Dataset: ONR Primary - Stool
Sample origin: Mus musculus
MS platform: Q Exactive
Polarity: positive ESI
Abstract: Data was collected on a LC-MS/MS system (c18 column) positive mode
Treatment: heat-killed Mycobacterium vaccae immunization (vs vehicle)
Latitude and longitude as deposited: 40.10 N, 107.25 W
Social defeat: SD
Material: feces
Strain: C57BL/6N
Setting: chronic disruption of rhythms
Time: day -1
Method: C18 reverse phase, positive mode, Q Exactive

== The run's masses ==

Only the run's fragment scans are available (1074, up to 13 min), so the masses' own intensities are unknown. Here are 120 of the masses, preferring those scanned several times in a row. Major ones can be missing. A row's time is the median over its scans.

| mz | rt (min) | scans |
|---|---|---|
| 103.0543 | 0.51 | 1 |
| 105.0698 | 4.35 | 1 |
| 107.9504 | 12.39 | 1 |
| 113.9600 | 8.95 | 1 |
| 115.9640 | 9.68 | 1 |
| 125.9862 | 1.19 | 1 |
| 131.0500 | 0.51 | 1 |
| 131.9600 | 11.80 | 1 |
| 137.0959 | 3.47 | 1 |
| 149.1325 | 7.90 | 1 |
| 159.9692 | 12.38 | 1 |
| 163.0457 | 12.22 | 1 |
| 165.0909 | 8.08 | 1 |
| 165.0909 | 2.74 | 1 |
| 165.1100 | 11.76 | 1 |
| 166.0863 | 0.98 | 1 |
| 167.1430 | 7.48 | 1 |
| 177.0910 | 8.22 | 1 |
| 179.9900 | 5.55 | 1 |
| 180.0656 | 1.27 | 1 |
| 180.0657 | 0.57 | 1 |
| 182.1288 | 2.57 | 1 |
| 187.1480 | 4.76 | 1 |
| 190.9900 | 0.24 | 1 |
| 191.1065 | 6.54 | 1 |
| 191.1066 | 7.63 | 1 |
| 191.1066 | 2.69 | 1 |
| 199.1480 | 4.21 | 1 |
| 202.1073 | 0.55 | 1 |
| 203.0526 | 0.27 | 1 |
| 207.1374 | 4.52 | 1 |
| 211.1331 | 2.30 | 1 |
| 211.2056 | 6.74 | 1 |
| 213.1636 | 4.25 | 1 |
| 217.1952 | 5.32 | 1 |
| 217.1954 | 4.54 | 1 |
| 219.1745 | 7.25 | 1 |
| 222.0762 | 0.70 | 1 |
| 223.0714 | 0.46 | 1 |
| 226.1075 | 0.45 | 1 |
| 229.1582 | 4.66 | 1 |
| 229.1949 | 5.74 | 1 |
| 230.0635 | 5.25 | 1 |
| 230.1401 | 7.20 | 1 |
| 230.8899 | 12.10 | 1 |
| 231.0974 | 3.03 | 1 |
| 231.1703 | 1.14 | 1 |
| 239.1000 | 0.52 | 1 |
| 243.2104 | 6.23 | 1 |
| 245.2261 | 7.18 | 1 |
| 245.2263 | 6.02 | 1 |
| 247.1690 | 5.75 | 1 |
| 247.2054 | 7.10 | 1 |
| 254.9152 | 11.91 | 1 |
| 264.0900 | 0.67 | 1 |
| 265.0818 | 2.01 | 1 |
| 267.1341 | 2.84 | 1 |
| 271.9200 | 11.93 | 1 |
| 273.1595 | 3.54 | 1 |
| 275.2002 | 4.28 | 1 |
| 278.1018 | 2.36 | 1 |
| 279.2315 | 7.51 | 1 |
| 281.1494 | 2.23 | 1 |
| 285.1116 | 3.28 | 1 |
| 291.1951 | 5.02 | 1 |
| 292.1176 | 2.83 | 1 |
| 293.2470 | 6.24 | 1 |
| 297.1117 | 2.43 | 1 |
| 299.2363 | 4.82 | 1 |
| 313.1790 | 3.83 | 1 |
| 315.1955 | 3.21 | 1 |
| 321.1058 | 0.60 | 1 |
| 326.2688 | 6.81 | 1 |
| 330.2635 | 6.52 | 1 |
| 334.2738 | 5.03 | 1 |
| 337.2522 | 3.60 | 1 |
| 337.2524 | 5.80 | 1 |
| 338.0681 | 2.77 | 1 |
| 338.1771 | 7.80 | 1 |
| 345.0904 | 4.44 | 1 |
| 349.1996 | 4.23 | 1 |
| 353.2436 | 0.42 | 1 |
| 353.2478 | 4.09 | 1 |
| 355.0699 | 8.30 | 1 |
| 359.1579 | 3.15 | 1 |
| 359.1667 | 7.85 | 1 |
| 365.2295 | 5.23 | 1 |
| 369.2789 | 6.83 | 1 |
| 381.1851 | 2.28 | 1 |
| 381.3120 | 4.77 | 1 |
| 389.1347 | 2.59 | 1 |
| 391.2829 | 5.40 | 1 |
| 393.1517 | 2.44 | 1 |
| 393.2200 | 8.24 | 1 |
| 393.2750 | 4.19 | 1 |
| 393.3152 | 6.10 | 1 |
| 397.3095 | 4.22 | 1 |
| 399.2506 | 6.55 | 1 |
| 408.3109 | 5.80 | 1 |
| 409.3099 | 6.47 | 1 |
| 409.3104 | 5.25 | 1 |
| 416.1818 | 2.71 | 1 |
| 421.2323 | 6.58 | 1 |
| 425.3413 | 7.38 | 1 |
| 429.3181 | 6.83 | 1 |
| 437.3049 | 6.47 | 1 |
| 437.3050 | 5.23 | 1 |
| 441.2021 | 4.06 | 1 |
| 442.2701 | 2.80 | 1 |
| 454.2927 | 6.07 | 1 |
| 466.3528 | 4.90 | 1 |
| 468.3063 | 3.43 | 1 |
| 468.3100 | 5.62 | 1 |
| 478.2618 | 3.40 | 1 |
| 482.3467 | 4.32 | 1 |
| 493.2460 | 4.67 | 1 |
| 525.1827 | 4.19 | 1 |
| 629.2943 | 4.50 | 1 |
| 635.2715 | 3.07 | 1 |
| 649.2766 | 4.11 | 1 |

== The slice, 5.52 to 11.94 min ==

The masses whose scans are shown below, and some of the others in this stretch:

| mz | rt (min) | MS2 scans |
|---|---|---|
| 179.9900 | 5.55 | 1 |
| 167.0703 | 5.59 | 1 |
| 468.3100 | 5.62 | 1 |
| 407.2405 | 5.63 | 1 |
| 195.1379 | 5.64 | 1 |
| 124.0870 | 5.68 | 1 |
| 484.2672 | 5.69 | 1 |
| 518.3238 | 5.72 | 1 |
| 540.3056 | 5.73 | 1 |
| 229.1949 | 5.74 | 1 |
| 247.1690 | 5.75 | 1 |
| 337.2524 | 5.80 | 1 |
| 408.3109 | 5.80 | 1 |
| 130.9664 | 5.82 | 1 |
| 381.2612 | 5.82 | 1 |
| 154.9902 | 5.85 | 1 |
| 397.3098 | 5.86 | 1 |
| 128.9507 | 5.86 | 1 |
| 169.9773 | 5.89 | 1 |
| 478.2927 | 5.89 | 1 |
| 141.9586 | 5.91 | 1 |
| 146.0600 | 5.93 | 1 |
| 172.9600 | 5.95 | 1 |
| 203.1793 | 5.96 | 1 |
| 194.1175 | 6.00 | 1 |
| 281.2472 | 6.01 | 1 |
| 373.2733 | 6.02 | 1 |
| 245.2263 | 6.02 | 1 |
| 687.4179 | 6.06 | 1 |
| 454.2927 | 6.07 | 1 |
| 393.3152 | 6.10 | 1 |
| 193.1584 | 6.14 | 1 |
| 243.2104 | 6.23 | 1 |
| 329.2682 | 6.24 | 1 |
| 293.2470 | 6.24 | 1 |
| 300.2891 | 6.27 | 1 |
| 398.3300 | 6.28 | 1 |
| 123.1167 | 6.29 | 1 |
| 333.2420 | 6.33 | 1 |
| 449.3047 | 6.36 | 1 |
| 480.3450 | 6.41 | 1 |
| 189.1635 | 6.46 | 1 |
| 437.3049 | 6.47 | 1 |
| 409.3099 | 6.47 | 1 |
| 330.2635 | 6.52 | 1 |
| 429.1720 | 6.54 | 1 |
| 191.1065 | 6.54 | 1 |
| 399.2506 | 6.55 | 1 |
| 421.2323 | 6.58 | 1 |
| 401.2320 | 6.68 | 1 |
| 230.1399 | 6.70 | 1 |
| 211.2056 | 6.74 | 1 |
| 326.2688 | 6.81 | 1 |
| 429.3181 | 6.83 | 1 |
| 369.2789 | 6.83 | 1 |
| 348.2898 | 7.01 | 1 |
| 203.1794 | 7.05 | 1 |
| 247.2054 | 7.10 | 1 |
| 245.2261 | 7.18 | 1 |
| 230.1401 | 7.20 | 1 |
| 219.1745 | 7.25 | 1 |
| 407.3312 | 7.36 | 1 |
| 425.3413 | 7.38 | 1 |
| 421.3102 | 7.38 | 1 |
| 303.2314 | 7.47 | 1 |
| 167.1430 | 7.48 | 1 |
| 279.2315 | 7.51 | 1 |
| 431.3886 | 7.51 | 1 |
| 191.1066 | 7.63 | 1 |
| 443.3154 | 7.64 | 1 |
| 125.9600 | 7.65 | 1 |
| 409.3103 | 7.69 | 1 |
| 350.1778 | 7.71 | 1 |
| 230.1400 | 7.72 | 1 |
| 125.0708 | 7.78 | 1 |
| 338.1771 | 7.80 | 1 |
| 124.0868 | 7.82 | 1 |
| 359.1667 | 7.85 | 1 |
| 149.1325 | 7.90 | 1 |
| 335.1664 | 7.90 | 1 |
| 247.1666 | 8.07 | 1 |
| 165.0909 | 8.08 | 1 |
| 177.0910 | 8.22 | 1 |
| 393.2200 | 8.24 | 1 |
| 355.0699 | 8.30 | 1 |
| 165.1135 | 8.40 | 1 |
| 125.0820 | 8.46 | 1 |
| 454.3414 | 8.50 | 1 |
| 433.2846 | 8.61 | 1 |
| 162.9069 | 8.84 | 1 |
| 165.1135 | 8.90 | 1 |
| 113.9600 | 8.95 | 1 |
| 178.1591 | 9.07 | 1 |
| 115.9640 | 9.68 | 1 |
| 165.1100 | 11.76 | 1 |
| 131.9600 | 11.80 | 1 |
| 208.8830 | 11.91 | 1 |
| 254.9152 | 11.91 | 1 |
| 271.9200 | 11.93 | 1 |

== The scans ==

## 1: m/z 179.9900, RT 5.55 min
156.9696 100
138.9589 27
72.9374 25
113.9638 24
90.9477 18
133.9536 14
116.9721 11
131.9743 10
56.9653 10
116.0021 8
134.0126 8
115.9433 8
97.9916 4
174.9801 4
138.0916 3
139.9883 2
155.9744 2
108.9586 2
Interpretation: Likely inorganic or metal-containing ion. Confidence 0.80.

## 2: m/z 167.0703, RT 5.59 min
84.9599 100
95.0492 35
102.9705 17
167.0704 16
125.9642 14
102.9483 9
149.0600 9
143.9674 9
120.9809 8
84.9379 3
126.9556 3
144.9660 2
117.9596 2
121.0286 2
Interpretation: The ion is C9H11O3+. Some main peaks are unassigned, so the spectrum may be mixed.

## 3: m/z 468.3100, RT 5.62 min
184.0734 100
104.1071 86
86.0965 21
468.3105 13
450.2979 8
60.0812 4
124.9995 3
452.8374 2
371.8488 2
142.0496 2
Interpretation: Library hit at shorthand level: LPC 14:0 | C22H47NO7P | [M]+. Compound class: lysophosphatidylcholine.
Peak formulas, by exact mass: 60.0812: C3H10N+; 86.0965: C5H12N+; 104.1071: C5H14NO+; 124.9995: C2H6O4P+; 184.0734: C5H15NO4P+; 450.2979: C22H45NO6P+ (loss of H2O); 468.3105: C22H47NO7P+ precursor

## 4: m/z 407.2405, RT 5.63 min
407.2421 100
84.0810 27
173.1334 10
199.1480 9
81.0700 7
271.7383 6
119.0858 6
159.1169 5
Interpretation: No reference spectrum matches. No formula scored well. Small ions: 159.1169 C12H15+, 119.0858 C9H11+, 84.0810 C5H10N+, 81.0700 C6H9+. Commonly read as 84.0810 (lysine or pipecolate immonium), though other structures fit.

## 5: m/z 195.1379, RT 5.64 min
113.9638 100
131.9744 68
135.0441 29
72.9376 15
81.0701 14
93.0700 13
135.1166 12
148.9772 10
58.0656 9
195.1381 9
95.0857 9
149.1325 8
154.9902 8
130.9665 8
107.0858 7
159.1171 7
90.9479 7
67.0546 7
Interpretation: Ion C12H19O2+, likely [M+H]+ of C12H18O2; structure open. Some main peaks are unassigned, so the spectrum may be mixed.

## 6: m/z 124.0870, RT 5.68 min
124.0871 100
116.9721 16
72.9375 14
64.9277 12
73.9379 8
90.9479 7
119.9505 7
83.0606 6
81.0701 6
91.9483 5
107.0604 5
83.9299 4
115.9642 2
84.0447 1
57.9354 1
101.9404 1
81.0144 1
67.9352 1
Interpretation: Tentative composition C6H10N3+.

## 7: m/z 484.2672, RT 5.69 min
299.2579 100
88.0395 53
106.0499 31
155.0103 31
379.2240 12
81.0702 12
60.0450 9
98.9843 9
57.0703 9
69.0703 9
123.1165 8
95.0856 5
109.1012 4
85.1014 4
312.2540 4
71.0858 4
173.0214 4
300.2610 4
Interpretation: Tentatively the lipid LPS 15:0 (C21H42NO9P, [M+H]+). Confidence 0.60.
Peak formulas, by exact mass: 57.0703: C4H9+; 60.0450: C2H6NO+; 69.0703: C5H9+; 81.0702: C6H9+; 85.1014: C6H13+; 88.0395: C3H6NO2+; 95.0856: C7H11+; 98.9843: H4O4P+; 106.0499: C3H8NO3+; 109.1012: C8H13+; 123.1165: C9H15+; 155.0103: C3H8O5P+; 299.2579: C18H35O3+; 312.2540: C18H34NO3+; 379.2240: C18H36O6P+

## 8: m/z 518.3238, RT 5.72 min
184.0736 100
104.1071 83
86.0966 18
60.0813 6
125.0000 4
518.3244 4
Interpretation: LPC 18:3, C26H48NO7P, [M+H]+; lysophosphatidylcholine by its class-specific fragments.
Peak formulas, by exact mass: 60.0813: C3H10N+; 86.0966: C5H12N+; 104.1071: C5H14NO+; 184.0736: C5H15NO4P+; 518.3244: C26H49NO7P+ precursor

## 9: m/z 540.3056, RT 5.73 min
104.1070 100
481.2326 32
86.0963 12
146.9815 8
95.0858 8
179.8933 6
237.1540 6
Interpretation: Comes out with scan 8, and the two masses fit one molecule, C26H48NO7P, as [M+H]+ there and [M+Na]+ here. The ion is then C26H48NNaO7P+.
Peak formulas, by exact mass: 86.0963: C5H12N+; 95.0858: C7H11+; 104.1070: C5H14NO+; 146.9815: C2H5NaO4P+; 481.2326: C23H39NaO7P+ (loss of C3H9N)

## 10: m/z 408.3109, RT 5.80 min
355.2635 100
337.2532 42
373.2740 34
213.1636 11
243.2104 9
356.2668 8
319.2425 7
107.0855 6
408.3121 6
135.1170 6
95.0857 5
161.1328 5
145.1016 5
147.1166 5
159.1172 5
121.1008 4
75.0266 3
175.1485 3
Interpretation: [M+NH4]+ of C24H38O4; a weak lead is 7alpha-hydroxy-3-oxo-5beta-cholan-24-oate, CC(CCC(=O)O)C1CCC2C3C(O)CC4CC(=O)CCC4(C)C3CCC12C or something close to it. Confidence 0.68. Likely class: Steroids and steroid derivatives.
Peak formulas, by exact mass: 95.0857: C7H11+; 107.0855: C8H11+; 121.1008: C9H13+; 135.1170: C10H15+; 145.1016: C11H13+; 147.1166: C11H15+; 159.1172: C12H15+; 161.1328: C12H17+; 213.1636: C16H21+; 243.2104: C18H27+; 319.2425: C24H31+; 337.2532: C24H33O+; 355.2635: C24H35O2+ (loss of 2 H2O + NH3); 373.2740: C24H37O3+ (loss of H2O + NH3); 408.3121: C24H42NO4+ precursor

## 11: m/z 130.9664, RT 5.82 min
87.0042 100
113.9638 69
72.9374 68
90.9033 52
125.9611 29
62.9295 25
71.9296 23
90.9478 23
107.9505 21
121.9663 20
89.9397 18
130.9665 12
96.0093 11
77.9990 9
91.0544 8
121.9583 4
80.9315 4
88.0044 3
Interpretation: Likely inorganic or metal-containing ion. Confidence 0.80.

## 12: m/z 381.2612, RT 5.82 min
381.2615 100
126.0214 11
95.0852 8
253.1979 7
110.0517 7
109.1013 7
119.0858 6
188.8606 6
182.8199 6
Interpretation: Tentative composition C20H38NaO5+. This scan alone may not settle the call.

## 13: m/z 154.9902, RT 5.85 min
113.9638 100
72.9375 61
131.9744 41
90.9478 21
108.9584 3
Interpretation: Likely inorganic or metal-containing ion. Confidence 0.80.

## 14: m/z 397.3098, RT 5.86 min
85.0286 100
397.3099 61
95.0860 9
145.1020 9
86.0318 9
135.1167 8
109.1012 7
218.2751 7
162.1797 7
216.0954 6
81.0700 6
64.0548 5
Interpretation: The ion is C27H41O2+. This scan alone may not settle the call. Confidence 0.96.
Peak formulas, by exact mass: 81.0700: C6H9+; 85.0286: C4H5O2+; 95.0860: C7H11+; 109.1012: C8H13+; 135.1167: C10H15+; 145.1020: C11H13+; 397.3099: C27H41O2+ precursor

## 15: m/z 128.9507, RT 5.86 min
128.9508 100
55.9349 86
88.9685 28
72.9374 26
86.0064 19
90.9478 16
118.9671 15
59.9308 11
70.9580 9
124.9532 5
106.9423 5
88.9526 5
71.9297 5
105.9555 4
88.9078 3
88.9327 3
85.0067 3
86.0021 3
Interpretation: Likely inorganic or metal-containing ion. Confidence 0.80.

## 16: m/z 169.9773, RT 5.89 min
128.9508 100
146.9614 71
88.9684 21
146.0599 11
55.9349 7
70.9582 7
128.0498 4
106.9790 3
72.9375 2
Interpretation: Likely inorganic or metal-containing ion. Confidence 0.80.

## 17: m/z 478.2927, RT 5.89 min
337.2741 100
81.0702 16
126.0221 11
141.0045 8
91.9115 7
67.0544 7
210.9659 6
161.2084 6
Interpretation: Lipid: LPE 18:2 (C23H44NO7P, [M+H]+).
Peak formulas, by exact mass: 67.0544: C5H7+; 81.0702: C6H9+; 337.2741: C21H37O3+

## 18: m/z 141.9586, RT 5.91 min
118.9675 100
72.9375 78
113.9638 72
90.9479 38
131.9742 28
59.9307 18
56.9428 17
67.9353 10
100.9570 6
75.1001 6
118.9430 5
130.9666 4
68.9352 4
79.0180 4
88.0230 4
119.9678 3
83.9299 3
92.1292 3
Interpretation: Likely inorganic or metal-containing ion. Confidence 0.80.

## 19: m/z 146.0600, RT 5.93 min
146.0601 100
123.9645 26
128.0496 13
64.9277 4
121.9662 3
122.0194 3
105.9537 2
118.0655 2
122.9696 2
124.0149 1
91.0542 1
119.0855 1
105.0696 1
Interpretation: Tentative composition C9H8NO+.

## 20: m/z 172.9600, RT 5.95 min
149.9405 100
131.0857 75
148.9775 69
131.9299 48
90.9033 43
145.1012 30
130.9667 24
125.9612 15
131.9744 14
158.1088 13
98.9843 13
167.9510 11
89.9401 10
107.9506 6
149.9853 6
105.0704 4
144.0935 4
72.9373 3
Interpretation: Likely inorganic or metal-containing ion. Confidence 0.80.

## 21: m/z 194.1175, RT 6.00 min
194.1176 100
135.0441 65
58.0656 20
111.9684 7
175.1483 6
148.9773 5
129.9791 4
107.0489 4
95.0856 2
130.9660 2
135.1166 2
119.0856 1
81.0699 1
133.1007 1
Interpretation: [M]+ of C11H16NO2; best candidate, uncertain: (4-carboxyphenyl)methyl-trimethylazanium, C[N+](C)(C)Cc1ccc(C(=O)O)cc1. Confidence 0.57.
Peak formulas, by exact mass: 58.0656: C3H8N+; 107.0489: C7H7O+ (loss of C4H9NO); 135.0441: C8H7O2+ (loss of C3H9N); 194.1176: C11H16NO2+ precursor
Ranked candidates for C11H16NO2 [M]+: (4-carboxyphenyl)methyl-trimethylazanium, C[N+](C)(C)Cc1ccc(C(=O)O)cc1 0.57; (3-carboxyphenyl)methyl-trimethylazanium, C[N+](C)(C)Cc1cccc(C(=O)O)c1 0.06; not listed 0.37

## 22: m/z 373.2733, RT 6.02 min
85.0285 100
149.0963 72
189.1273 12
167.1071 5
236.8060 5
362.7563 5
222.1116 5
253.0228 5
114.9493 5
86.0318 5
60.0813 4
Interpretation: Tentative composition C24H37O3+. Confidence 0.82.
Peak formulas, by exact mass: 85.0285: C4H5O2+; 149.0963: C10H13O+; 167.1071: C10H15O2+; 189.1273: C13H17O+
Ranked candidates for C24H36O3 [M+H]+: C=C(CO)C(=O)OCCCc1ccc2c(c1)CCC(CCCCCCC)C2 0.10; C=C(CO)C(=O)OCCCC1CCC(c2ccc(CCCCC)cc2)CC1 0.04; not listed 0.86

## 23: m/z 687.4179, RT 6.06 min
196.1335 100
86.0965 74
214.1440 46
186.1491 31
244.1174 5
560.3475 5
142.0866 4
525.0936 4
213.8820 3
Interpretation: Ion C33H59N4O11+, likely [M+NH4]+ of C33H55N3O11; structure open. Confidence 0.92. Likely class: Peptidomimetics.
Peak formulas, by exact mass: 86.0965: C5H12N+; 142.0866: C7H12NO2+; 186.1491: C10H20NO2+; 196.1335: C11H18NO2+; 214.1440: C11H20NO3+; 244.1174: C11H18NO5+
Ranked candidates for C33H55N3O11 [M+NH4]+: CC(C)C1OC(=O)C(C(C)C)N(C)C(=O)C(C(C)C)OC(=O)C(C(C)C(=O)O)N(C)C(=O)C(C(C)C)OC(=O)C(C(C)C)N(C)C1=O (in silico) 0.20; CC(C)C1OC(=O)C(C(C)C)N(C)C(=O)C(C(C)C)OC(=O)C(C(C)C)N(C)C(=O)C(C(C)C(=O)O)OC(=O)C(C(C)C)N(C)C1=O (in silico) 0.03; not listed 0.77

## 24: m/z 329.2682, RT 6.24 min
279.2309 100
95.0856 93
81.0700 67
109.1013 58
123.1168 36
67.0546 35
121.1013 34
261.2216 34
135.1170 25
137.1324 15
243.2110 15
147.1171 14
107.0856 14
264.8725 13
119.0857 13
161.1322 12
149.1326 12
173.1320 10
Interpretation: Ion C19H37O4+, likely [M+H]+ of C19H36O4; structure open. Confidence 0.85.
Peak formulas, by exact mass: 67.0546: C5H7+; 81.0700: C6H9+; 95.0856: C7H11+; 107.0856: C8H11+; 109.1013: C8H13+; 119.0857: C9H11+; 121.1013: C9H13+; 123.1168: C9H15+; 135.1170: C10H15+; 137.1324: C10H17+; 147.1171: C11H15+; 149.1326: C11H17+; 161.1322: C12H17+; 173.1320: C13H17+; 243.2110: C18H27+; 261.2216: C18H29O+

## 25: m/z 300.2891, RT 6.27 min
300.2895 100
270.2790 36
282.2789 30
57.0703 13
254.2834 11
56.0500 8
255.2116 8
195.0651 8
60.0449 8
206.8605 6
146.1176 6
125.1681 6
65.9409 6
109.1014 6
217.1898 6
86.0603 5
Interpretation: The ion is C18H38NO2+. Confidence 0.98.
Peak formulas, by exact mass: 56.0500: C3H6N+; 57.0703: C4H9+; 60.0449: C2H6NO+; 86.0603: C4H8NO+; 109.1014: C8H13+; 146.1176: C7H16NO2+; 254.2834: C17H36N+ (loss of CH2O2); 270.2790: C17H36NO+ (loss of CH2O); 282.2789: C18H36NO+ (loss of H2O); 300.2895: C18H38NO2+ precursor
Ranked candidates for C18H37NO2 [M+H]+: 3-dehydro-sphinganine, CCCCCCCCCCCCCCCC(=O)C(N)CO 0.08; not listed 0.92

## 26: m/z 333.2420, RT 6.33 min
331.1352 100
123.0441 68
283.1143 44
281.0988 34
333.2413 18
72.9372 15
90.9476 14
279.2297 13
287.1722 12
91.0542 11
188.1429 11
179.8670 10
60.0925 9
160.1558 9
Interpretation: Tentative composition C21H33O3+. This scan alone may not settle the call.

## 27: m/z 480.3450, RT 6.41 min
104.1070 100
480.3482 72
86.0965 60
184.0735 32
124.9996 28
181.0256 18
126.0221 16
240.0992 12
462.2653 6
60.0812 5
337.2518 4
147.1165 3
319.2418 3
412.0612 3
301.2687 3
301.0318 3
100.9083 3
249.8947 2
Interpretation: LPC O-16:1, C24H50NO6P, [M+H]+ (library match). Compound class: ether lysophosphatidylcholine.
Peak formulas, by exact mass: 60.0812: C3H10N+; 86.0965: C5H12N+; 104.1070: C5H14NO+; 124.9996: C2H6O4P+; 181.0256: C5H10O5P+; 184.0735: C5H15NO4P+; 240.0992: C8H19NO5P+; 480.3482: C24H51NO6P+ precursor

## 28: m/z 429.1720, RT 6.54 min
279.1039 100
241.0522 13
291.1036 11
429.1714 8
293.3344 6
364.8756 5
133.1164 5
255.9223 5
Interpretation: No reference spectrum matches. Tentative formulas, best first: C25H22FN4O2+ 0.09; C27H26ClN2O+ 0.09.

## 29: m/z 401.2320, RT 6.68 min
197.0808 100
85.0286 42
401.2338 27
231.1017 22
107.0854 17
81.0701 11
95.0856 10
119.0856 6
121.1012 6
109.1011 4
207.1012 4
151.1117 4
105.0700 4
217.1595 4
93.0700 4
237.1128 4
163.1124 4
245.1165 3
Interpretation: The ion is C24H33O5+. Confidence 0.99.
Peak formulas, by exact mass: 81.0701: C6H9+; 85.0286: C4H5O2+; 95.0856: C7H11+; 107.0854: C8H11+; 109.1011: C8H13+; 119.0856: C9H11+; 121.1012: C9H13+; 197.0808: C10H13O4+; 207.1012: C12H15O3+; 231.1017: C14H15O3+; 401.2338: C24H33O5+ precursor

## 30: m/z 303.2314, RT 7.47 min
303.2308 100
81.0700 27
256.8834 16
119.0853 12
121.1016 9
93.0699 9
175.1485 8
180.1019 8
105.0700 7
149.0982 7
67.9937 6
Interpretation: Ion C20H31O2+, likely [M+H]+ of C20H30O2; structure open. Confidence 0.76.
Peak formulas, by exact mass: 81.0700: C6H9+; 93.0699: C7H9+; 105.0700: C8H9+; 119.0853: C9H11+; 121.1016: C9H13+; 175.1485: C13H19+; 303.2308: C20H31O2+ precursor
Ranked candidates for C20H30O2 [M+H]+: Metenolone, CC1=CC(=O)CC2CCC3C4CCC(O)C4(C)CCC3C12C 0.17; C#CC1(O)CCC2C3CCC4CC(O)CCC4C3CCC21C 0.05; not listed 0.78

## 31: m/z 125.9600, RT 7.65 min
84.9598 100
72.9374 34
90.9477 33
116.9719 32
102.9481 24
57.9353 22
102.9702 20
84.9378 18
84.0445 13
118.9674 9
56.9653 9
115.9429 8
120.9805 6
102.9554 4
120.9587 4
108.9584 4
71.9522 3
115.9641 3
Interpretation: Likely inorganic or metal-containing ion. Confidence 0.80.

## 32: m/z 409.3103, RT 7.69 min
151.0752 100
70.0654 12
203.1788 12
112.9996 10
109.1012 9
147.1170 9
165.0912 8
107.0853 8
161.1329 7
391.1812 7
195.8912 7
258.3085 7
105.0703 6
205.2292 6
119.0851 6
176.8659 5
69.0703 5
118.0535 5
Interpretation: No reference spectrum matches. No formula scored well. Small ions: 165.0912 C10H13O2+, 161.1329 C12H17+, 147.1170 C11H15+, 119.0851 C9H11+, 109.1012 C8H13+, 107.0853 C8H11+, 105.0703 C8H9+, 70.0654 C4H8N+, 69.0703 C5H9+.

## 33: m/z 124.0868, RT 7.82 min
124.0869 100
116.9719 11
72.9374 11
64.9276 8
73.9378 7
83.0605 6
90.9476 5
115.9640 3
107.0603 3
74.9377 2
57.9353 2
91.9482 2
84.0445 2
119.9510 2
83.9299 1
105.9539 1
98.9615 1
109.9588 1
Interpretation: Tentative composition C6H10N3+.

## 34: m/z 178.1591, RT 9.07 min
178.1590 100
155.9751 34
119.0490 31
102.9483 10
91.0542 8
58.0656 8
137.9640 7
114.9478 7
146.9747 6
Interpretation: Tentative composition C12H20N+. Another ion of the same compound would help confirm this.

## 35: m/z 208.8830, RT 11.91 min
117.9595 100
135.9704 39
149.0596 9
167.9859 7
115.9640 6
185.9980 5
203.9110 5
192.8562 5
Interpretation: Likely inorganic or metal-containing ion. Confidence 0.80.

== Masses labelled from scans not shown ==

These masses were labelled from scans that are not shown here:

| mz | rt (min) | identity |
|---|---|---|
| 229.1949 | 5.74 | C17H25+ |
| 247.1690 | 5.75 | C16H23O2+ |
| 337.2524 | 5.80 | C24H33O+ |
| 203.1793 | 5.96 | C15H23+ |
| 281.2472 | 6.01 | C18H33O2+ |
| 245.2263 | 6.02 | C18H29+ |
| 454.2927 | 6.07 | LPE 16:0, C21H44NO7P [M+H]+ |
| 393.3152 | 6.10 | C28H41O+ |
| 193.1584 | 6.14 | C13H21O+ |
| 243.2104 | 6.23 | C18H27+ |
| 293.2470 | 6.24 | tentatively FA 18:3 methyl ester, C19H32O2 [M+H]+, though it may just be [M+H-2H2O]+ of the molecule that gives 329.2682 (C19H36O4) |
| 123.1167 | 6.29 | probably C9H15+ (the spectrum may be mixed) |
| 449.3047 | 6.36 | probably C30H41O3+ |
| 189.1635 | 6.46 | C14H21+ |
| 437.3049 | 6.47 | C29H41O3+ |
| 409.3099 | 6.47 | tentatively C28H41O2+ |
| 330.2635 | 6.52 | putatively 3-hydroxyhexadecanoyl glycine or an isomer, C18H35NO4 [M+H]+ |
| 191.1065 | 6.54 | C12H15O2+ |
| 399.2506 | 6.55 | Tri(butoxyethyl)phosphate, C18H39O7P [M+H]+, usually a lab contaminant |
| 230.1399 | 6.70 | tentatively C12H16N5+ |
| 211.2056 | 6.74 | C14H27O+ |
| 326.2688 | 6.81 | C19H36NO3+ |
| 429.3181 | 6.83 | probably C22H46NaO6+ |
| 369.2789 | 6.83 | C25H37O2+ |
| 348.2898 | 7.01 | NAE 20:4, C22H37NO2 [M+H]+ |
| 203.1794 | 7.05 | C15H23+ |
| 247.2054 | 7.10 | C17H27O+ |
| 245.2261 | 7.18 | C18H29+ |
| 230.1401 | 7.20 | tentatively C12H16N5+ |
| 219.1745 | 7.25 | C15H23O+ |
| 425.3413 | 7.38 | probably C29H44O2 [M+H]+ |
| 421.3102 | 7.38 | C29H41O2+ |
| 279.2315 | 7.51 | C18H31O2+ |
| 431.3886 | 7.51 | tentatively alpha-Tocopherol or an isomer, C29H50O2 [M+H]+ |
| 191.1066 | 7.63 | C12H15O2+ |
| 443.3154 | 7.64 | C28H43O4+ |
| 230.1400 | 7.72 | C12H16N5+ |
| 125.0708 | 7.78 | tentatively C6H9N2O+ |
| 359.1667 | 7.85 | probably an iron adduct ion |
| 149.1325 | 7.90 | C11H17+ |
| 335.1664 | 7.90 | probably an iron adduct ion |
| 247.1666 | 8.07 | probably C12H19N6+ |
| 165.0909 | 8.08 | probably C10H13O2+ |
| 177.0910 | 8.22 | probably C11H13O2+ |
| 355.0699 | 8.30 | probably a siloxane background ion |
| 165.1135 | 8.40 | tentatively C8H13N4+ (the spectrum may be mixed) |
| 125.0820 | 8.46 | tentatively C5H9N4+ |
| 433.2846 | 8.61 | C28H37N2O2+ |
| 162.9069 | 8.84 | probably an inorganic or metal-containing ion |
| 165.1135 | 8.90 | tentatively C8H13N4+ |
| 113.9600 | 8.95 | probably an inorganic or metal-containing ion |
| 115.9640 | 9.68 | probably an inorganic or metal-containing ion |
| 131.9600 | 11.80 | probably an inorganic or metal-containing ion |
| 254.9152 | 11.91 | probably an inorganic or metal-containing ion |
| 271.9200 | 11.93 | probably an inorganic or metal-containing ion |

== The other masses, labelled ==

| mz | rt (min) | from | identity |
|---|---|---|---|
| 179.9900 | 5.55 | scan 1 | probably an inorganic or metal-containing ion |
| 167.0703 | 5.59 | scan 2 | probably C9H11O3+ (the spectrum may be mixed) |
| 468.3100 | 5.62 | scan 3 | putatively LPC 14:0, C22H47NO7P [M]+ |
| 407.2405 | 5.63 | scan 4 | unknown |
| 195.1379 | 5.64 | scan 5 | probably C12H18O2 [M+H]+ (the spectrum may be mixed) |
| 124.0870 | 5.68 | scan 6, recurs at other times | tentatively C6H10N3+ (perhaps background, or a peak's tail) |
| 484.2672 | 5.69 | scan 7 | tentatively LPS 15:0, C21H42NO9P [M+H]+ |
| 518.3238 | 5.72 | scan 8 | LPC 18:3, C26H48NO7P [M+H]+ |
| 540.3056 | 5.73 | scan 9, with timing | probably [M+Na]+ of the molecule that gives 518.3238 (LPC 18:3) |
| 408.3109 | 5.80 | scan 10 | tentatively 7alpha-hydroxy-3-oxo-5beta-cholan-24-oate or an isomer, C24H38O4 [M+NH4]+ |
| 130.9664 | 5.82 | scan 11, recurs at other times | probably an inorganic or metal-containing ion (perhaps background, or a peak's tail) |
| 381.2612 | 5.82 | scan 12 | tentatively C20H38NaO5+ |
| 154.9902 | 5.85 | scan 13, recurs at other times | probably an inorganic or metal-containing ion (perhaps background, or a peak's tail) |
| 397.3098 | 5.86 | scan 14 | probably C27H41O2+ |
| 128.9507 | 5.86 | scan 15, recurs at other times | probably an inorganic or metal-containing ion (perhaps background, or a peak's tail) |
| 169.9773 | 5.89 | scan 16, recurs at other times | probably an inorganic or metal-containing ion (perhaps background, or a peak's tail) |
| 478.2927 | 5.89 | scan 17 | LPE 18:2, C23H44NO7P [M+H]+ |
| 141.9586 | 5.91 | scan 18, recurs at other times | probably an inorganic or metal-containing ion (perhaps background, or a peak's tail) |
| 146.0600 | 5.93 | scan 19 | tentatively C9H8NO+ |
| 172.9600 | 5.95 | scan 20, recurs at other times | probably an inorganic or metal-containing ion (perhaps background, or a peak's tail) |
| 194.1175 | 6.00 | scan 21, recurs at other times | tentatively (4-carboxyphenyl)methyl-trimethylazanium, C11H16NO2 [M]+, usually a lab contaminant (perhaps background, or a peak's tail) |
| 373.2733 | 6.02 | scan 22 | tentatively C24H37O3+ |
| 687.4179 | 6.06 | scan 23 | probably C33H55N3O11 [M+NH4]+ |
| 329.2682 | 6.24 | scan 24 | probably C19H36O4 [M+H]+ |
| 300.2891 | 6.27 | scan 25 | C18H38NO2+ |
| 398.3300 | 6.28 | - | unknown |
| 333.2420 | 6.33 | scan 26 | tentatively C21H33O3+ |
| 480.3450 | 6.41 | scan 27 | putatively LPC O-16:1, C24H50NO6P [M+H]+ |
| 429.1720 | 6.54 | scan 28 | unknown |
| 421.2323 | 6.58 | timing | probably [M+Na]+ of the molecule that gives 399.2506 (Tri(butoxyethyl)phosphate), usually a lab contaminant |
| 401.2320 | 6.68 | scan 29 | C24H33O5+ |
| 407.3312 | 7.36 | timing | probably [M+H-H2O]+ of the molecule that gives 425.3413 (C29H44O2) |
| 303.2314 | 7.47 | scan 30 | probably C20H30O2 [M+H]+ |
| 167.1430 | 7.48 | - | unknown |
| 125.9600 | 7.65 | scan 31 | probably an inorganic or metal-containing ion |
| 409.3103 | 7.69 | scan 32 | unknown |
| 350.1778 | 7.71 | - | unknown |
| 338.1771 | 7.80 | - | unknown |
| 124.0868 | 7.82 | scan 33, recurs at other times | tentatively C6H10N3+ (perhaps background, or a peak's tail) |
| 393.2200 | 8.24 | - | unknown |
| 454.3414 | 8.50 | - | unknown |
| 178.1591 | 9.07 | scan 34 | tentatively C12H20N+ |
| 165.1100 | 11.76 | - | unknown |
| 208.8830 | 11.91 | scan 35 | probably an inorganic or metal-containing ion |

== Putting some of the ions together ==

- At 5.72 min, 2 masses probably come from one molecule, LPC 18:3 (C26H48NO7P): 518.3238 [M+H]+ and 540.3056 [M+Na]+.
- At 6.55 min, 2 masses probably come from one molecule, Tri(butoxyethyl)phosphate (C18H39O7P), usually a lab contaminant: 399.2506 [M+H]+ and 421.2323 [M+Na]+.
- At 7.38 min, 2 masses probably come from one molecule, C29H44O2: 425.3413 [M+H]+ and 407.3312 [M+H-H2O]+.